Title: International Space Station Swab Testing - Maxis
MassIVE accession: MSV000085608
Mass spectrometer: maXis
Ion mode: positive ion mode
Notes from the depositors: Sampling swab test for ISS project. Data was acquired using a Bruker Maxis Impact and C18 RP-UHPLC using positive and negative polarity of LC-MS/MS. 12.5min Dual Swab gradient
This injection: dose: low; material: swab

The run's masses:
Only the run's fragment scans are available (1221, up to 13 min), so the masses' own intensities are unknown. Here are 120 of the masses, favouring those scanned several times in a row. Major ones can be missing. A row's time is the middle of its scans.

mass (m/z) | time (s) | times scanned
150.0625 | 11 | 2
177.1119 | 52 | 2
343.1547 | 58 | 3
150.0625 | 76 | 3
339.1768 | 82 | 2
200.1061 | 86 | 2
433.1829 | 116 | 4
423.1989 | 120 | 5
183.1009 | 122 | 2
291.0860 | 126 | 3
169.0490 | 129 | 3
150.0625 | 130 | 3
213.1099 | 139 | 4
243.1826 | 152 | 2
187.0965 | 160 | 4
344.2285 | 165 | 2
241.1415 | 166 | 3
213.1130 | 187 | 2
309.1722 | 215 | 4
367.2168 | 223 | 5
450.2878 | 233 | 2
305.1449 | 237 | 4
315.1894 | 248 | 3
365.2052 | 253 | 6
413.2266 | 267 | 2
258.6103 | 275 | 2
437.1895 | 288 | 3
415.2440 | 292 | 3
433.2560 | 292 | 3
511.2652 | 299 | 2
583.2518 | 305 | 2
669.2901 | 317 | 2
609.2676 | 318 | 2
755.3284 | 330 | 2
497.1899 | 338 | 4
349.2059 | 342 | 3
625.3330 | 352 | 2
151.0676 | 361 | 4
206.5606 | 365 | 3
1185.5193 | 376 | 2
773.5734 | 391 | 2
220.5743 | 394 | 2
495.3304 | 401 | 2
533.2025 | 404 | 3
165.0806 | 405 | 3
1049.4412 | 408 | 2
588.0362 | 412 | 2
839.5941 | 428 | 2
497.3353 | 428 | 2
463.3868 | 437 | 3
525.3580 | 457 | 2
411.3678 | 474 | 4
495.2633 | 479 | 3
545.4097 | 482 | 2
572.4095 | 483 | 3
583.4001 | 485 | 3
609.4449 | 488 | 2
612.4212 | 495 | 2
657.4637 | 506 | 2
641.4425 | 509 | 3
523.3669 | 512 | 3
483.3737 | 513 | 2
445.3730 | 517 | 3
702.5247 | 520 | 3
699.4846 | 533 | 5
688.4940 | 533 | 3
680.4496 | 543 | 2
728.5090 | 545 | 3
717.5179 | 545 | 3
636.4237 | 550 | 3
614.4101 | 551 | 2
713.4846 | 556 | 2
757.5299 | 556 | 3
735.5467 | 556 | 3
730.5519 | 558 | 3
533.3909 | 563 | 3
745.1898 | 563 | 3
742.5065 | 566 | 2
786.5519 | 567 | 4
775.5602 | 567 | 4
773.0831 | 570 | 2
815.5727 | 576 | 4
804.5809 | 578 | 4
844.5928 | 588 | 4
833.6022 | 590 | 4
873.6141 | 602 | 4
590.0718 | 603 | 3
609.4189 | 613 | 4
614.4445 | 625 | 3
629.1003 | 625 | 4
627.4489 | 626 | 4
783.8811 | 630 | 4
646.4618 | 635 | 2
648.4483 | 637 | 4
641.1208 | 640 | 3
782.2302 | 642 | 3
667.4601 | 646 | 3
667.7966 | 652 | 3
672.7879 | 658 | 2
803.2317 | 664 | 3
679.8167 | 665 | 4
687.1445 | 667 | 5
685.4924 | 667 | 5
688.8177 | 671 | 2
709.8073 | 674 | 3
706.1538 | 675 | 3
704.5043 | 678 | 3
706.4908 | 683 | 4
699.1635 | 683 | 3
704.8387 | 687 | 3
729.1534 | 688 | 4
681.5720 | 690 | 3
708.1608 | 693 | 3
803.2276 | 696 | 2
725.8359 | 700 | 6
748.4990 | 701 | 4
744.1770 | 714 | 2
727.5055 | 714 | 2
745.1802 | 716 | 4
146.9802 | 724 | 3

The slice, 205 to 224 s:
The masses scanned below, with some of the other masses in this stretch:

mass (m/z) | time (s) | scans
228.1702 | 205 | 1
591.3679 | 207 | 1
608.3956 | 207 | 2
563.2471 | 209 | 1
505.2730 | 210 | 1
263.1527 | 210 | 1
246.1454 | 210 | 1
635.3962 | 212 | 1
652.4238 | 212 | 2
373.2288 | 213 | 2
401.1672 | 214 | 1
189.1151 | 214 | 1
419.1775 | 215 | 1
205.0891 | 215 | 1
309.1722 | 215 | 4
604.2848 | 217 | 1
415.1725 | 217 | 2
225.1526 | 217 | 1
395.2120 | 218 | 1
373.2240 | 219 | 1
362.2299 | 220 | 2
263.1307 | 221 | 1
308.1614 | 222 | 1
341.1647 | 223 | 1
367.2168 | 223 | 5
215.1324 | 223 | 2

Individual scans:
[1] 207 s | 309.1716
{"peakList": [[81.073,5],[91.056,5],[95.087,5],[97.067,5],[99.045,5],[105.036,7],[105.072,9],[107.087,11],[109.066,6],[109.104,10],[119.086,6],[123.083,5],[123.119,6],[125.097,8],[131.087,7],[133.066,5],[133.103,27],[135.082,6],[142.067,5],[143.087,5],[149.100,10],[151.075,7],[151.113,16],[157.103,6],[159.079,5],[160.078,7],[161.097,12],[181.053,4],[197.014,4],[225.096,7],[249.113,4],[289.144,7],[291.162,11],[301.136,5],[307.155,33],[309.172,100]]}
Ion formula probably C17H25O5+. (p = 0.53).
Peaks:
91.056 C7H7+
95.087 C7H11+
97.067 C6H9O+
99.045 C5H7O2+
105.072 C8H9+
107.087 C8H11+
109.066 C7H9O+
119.086 C9H11+ (C8H14O5 lost)
123.119 C9H15+ (C8H10O5 lost)
125.097 C8H13O+ (C9H12O4 lost)
131.087 C10H11+ (C7H14O5 lost)
133.066 C9H9O+ (C8H16O4 lost)
133.103 C10H13+ (C7H12O5 lost)
135.082 C9H11O+ (C8H14O4 lost)
143.087 C11H11+ (C6H14O5 lost)
151.075 C9H11O2+ (C8H14O3 lost)
151.113 C10H15O+ (C7H10O4 lost)
157.103 C12H13+ (C5H12O5 lost)
159.079 C11H11O+ (C6H14O4 lost)
161.097 C11H13O+ (C6H12O4 lost)
249.113 C14H17O4+ (C3H8O lost)
291.162 C17H23O4+ (H2O lost)
309.172 C17H25O5+ precursor

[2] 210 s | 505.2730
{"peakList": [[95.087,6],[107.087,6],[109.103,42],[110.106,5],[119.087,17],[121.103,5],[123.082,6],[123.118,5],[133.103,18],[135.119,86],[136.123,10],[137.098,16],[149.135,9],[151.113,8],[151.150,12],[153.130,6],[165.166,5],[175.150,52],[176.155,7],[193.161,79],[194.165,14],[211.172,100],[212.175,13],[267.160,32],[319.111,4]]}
Low-mass fragments fit 151.150 C11H19+, 135.119 C10H15+, 121.103 C9H13+, 109.103 C8H13+, 107.087 C8H11+, 95.087 C7H11+.

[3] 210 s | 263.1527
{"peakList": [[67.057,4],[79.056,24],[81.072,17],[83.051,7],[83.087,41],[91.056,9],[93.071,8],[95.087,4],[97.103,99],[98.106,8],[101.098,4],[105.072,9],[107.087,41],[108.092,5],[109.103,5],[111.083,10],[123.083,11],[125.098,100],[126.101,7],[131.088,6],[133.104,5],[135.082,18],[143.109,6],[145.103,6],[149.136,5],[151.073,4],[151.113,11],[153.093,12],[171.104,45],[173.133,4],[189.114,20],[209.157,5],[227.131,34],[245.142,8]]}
Precursor loses 2 H2O to 227.131, C6H12O6 to 83.087. Low-mass fragments fit 143.109 C8H15O2+, 107.087 C8H11+, 97.103 C7H13+, 93.071 C7H9+, 83.087 C6H11+, 81.072 C6H9+, 79.056 C6H7+. Formula candidates: C13H19N4O2+, score 0.35.

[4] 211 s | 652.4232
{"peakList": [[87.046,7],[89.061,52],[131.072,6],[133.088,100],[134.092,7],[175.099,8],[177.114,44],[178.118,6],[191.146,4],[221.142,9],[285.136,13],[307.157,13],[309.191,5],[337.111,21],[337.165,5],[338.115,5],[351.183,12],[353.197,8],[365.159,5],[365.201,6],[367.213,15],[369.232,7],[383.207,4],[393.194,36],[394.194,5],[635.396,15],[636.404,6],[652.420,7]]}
Ion formula probably C32H62NO12+. This spectrum alone may not be enough to confirm it. (p = 0.68).
Possible structures for C32H58O12 [M+NH4]+ (probability):
CC(C)(C)c1ccc(OCCOCCOCCOCCOCCOCCOCCOCCOCCOCCOCCO)cc1 (in silico) (0.14)
none of these (0.86)
Peaks:
87.046 C4H7O2+
89.061 C4H9O2+
131.072 C6H11O3+
133.088 C6H13O3+
177.114 C8H17O4+
285.136 C14H21O6+
309.191 C14H29O7+
337.165 C18H25O6+
351.183 C19H27O6+
353.197 C19H29O6+
635.396 C32H59O12+ (NH3 lost)
636.404 C31H58NO12+ (CH4 lost)

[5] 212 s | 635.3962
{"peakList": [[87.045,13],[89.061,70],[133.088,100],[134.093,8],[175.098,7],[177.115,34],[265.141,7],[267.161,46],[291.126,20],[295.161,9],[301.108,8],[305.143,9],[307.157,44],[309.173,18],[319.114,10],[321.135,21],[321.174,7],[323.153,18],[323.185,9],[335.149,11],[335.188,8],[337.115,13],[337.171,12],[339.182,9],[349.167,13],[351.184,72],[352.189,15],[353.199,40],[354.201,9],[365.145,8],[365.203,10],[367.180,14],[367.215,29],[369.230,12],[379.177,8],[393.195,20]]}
Low-mass fragments fit 89.061 C4H9O2+, 87.045 C4H7O2+. Possible markers: 89.061 (polyethylene glycol unit).

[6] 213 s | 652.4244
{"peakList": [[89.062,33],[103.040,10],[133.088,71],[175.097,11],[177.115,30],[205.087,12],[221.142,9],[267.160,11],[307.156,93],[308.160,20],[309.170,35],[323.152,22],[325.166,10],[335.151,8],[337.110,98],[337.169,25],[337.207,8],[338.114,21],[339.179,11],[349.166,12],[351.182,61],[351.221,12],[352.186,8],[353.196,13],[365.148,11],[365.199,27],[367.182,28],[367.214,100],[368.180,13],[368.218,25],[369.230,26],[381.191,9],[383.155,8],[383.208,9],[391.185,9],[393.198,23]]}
Ion formula probably C32H62NO12+. This spectrum alone may not be enough to confirm it. (p = 0.58).
Peaks:
89.062 C4H9O2+
103.040 C4H7O3+
133.088 C6H13O3+
175.097 C8H15O4+
205.087 C12H13O3+
267.160 C15H23O4+
307.156 C17H23O5+
309.170 C17H25O5+
323.152 C17H23O6+
325.166 C17H25O6+
335.151 C18H23O6+
349.166 C19H25O6+
351.182 C19H27O6+
353.196 C19H29O6+
365.148 C15H25O10+
383.155 C15H27O11+
391.185 C14H31O12+

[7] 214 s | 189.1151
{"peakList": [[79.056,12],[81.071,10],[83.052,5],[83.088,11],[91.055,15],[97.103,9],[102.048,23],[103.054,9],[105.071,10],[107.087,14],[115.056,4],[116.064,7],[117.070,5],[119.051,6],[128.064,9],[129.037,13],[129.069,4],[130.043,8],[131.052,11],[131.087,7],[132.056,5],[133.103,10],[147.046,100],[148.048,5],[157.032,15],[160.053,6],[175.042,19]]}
Low-mass fragments fit 97.103 C7H13+, 83.088 C6H11+, 81.071 C6H9+.

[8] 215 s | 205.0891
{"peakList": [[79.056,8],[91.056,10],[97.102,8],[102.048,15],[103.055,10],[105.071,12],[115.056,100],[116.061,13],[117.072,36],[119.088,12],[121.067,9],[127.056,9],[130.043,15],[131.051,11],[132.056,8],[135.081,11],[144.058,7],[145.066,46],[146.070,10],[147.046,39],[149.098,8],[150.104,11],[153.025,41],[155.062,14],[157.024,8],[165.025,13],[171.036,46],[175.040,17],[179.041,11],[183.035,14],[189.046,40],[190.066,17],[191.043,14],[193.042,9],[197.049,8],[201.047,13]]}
Precursor loses C3H2O3 to 119.088. Low-mass fragments fit 97.102 C7H13+, 79.056 C6H7+.

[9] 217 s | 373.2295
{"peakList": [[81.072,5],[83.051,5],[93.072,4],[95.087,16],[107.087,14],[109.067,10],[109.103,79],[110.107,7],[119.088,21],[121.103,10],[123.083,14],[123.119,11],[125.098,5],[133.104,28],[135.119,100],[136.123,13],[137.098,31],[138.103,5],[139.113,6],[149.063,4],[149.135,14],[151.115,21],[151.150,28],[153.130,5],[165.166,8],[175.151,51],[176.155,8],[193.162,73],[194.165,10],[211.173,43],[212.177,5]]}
Low-mass fragments fit 165.166 C12H21+, 151.150 C11H19+, 135.119 C10H15+, 121.103 C9H13+, 109.103 C8H13+, 107.087 C8H11+, 95.087 C7H11+.

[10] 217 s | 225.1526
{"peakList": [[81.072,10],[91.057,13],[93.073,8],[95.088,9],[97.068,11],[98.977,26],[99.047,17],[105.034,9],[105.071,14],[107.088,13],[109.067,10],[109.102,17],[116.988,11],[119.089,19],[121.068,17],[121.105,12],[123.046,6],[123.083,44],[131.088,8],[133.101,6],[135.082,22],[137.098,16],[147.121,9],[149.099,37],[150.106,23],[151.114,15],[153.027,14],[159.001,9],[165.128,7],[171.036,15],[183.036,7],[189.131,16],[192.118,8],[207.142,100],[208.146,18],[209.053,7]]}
Precursor loses H2O to 207.142, 2 H2O to 189.131. Low-mass fragments fit 137.098 C9H13O+.

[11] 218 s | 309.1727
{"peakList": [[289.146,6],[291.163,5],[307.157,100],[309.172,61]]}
Formula candidates: C14H29O5S+, score 0.84. Top candidate: [M+H]+ of C14H28O5S.

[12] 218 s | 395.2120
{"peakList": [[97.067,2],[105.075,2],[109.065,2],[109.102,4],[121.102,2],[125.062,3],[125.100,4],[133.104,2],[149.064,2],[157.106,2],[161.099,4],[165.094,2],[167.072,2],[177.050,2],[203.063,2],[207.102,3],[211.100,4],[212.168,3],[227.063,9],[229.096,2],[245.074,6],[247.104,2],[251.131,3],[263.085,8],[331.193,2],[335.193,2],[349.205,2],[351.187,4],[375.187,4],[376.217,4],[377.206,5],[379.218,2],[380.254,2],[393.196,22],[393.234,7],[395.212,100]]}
Precursor loses H2O to 377.206, C2H4O2 to 335.193. Low-mass fragments fit 109.102 C8H13+, 97.067 C6H9O+.

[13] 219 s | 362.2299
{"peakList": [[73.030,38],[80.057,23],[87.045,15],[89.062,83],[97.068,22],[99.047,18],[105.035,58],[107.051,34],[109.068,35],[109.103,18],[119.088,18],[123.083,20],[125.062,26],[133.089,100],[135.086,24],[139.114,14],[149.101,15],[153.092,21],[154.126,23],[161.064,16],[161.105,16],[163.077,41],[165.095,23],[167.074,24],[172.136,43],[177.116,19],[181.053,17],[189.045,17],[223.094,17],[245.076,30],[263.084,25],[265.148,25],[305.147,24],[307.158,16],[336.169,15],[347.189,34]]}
Ion formula probably C21H32NO4+. This spectrum alone may not be enough to confirm it. (p = 0.53).
Peaks:
73.030 C3H5O2+
87.045 C4H7O2+
105.035 C7H5O+
107.051 C7H7O+
109.103 C8H13+
119.088 C9H11+
125.062 C7H9O2+
139.114 C9H15O+
153.092 C9H13O2+
163.077 C10H11O2+ (C11H21NO2 lost)
172.136 C9H18NO2+ (C12H14O2 lost)

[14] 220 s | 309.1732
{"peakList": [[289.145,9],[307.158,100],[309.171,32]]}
Formula candidates: C14H29O5S+, score 0.41.

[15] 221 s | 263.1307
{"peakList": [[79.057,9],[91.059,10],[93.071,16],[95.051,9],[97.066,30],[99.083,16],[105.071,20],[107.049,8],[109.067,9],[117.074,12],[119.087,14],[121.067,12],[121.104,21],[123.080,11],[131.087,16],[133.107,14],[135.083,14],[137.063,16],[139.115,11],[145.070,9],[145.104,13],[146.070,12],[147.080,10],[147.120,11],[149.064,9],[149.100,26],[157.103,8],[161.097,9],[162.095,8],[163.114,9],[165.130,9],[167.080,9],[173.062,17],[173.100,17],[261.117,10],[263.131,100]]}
Ion formula probably C15H19O4+. A better scan would help confirm this.

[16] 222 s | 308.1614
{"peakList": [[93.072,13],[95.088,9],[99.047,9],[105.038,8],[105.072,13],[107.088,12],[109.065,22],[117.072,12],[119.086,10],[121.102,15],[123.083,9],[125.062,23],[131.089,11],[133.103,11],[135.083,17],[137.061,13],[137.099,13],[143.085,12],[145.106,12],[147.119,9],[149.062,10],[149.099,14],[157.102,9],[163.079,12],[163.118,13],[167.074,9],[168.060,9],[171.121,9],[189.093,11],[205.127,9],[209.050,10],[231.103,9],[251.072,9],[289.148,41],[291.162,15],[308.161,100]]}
Low-mass fragments fit 123.083 C8H11O+, 93.072 C7H9+. Formula candidates: C12H26N3O4S+, score 0.11.

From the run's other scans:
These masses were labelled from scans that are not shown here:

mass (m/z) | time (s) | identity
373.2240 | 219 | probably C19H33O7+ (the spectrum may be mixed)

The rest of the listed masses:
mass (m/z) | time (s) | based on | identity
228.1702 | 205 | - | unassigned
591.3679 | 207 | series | likely a PEG-type polymer or detergent, one of a series 44.026 Da apart in neutral mass
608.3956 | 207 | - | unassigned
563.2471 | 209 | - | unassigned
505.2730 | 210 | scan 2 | unassigned
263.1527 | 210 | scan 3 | unassigned
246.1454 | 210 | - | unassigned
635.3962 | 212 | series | likely a PEG-type polymer or detergent, one of a series 44.026 Da apart in neutral mass
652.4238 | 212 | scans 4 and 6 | tentatively C32H62NO12+
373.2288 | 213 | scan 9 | unassigned
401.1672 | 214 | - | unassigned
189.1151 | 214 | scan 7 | unassigned
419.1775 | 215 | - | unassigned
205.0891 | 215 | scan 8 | unassigned
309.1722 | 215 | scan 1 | tentatively C17H25O5+
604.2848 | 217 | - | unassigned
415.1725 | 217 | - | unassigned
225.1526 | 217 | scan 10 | unassigned
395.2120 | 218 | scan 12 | unassigned
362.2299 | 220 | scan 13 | tentatively C21H32NO4+
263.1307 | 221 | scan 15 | tentatively C15H19O4+
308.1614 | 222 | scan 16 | unassigned
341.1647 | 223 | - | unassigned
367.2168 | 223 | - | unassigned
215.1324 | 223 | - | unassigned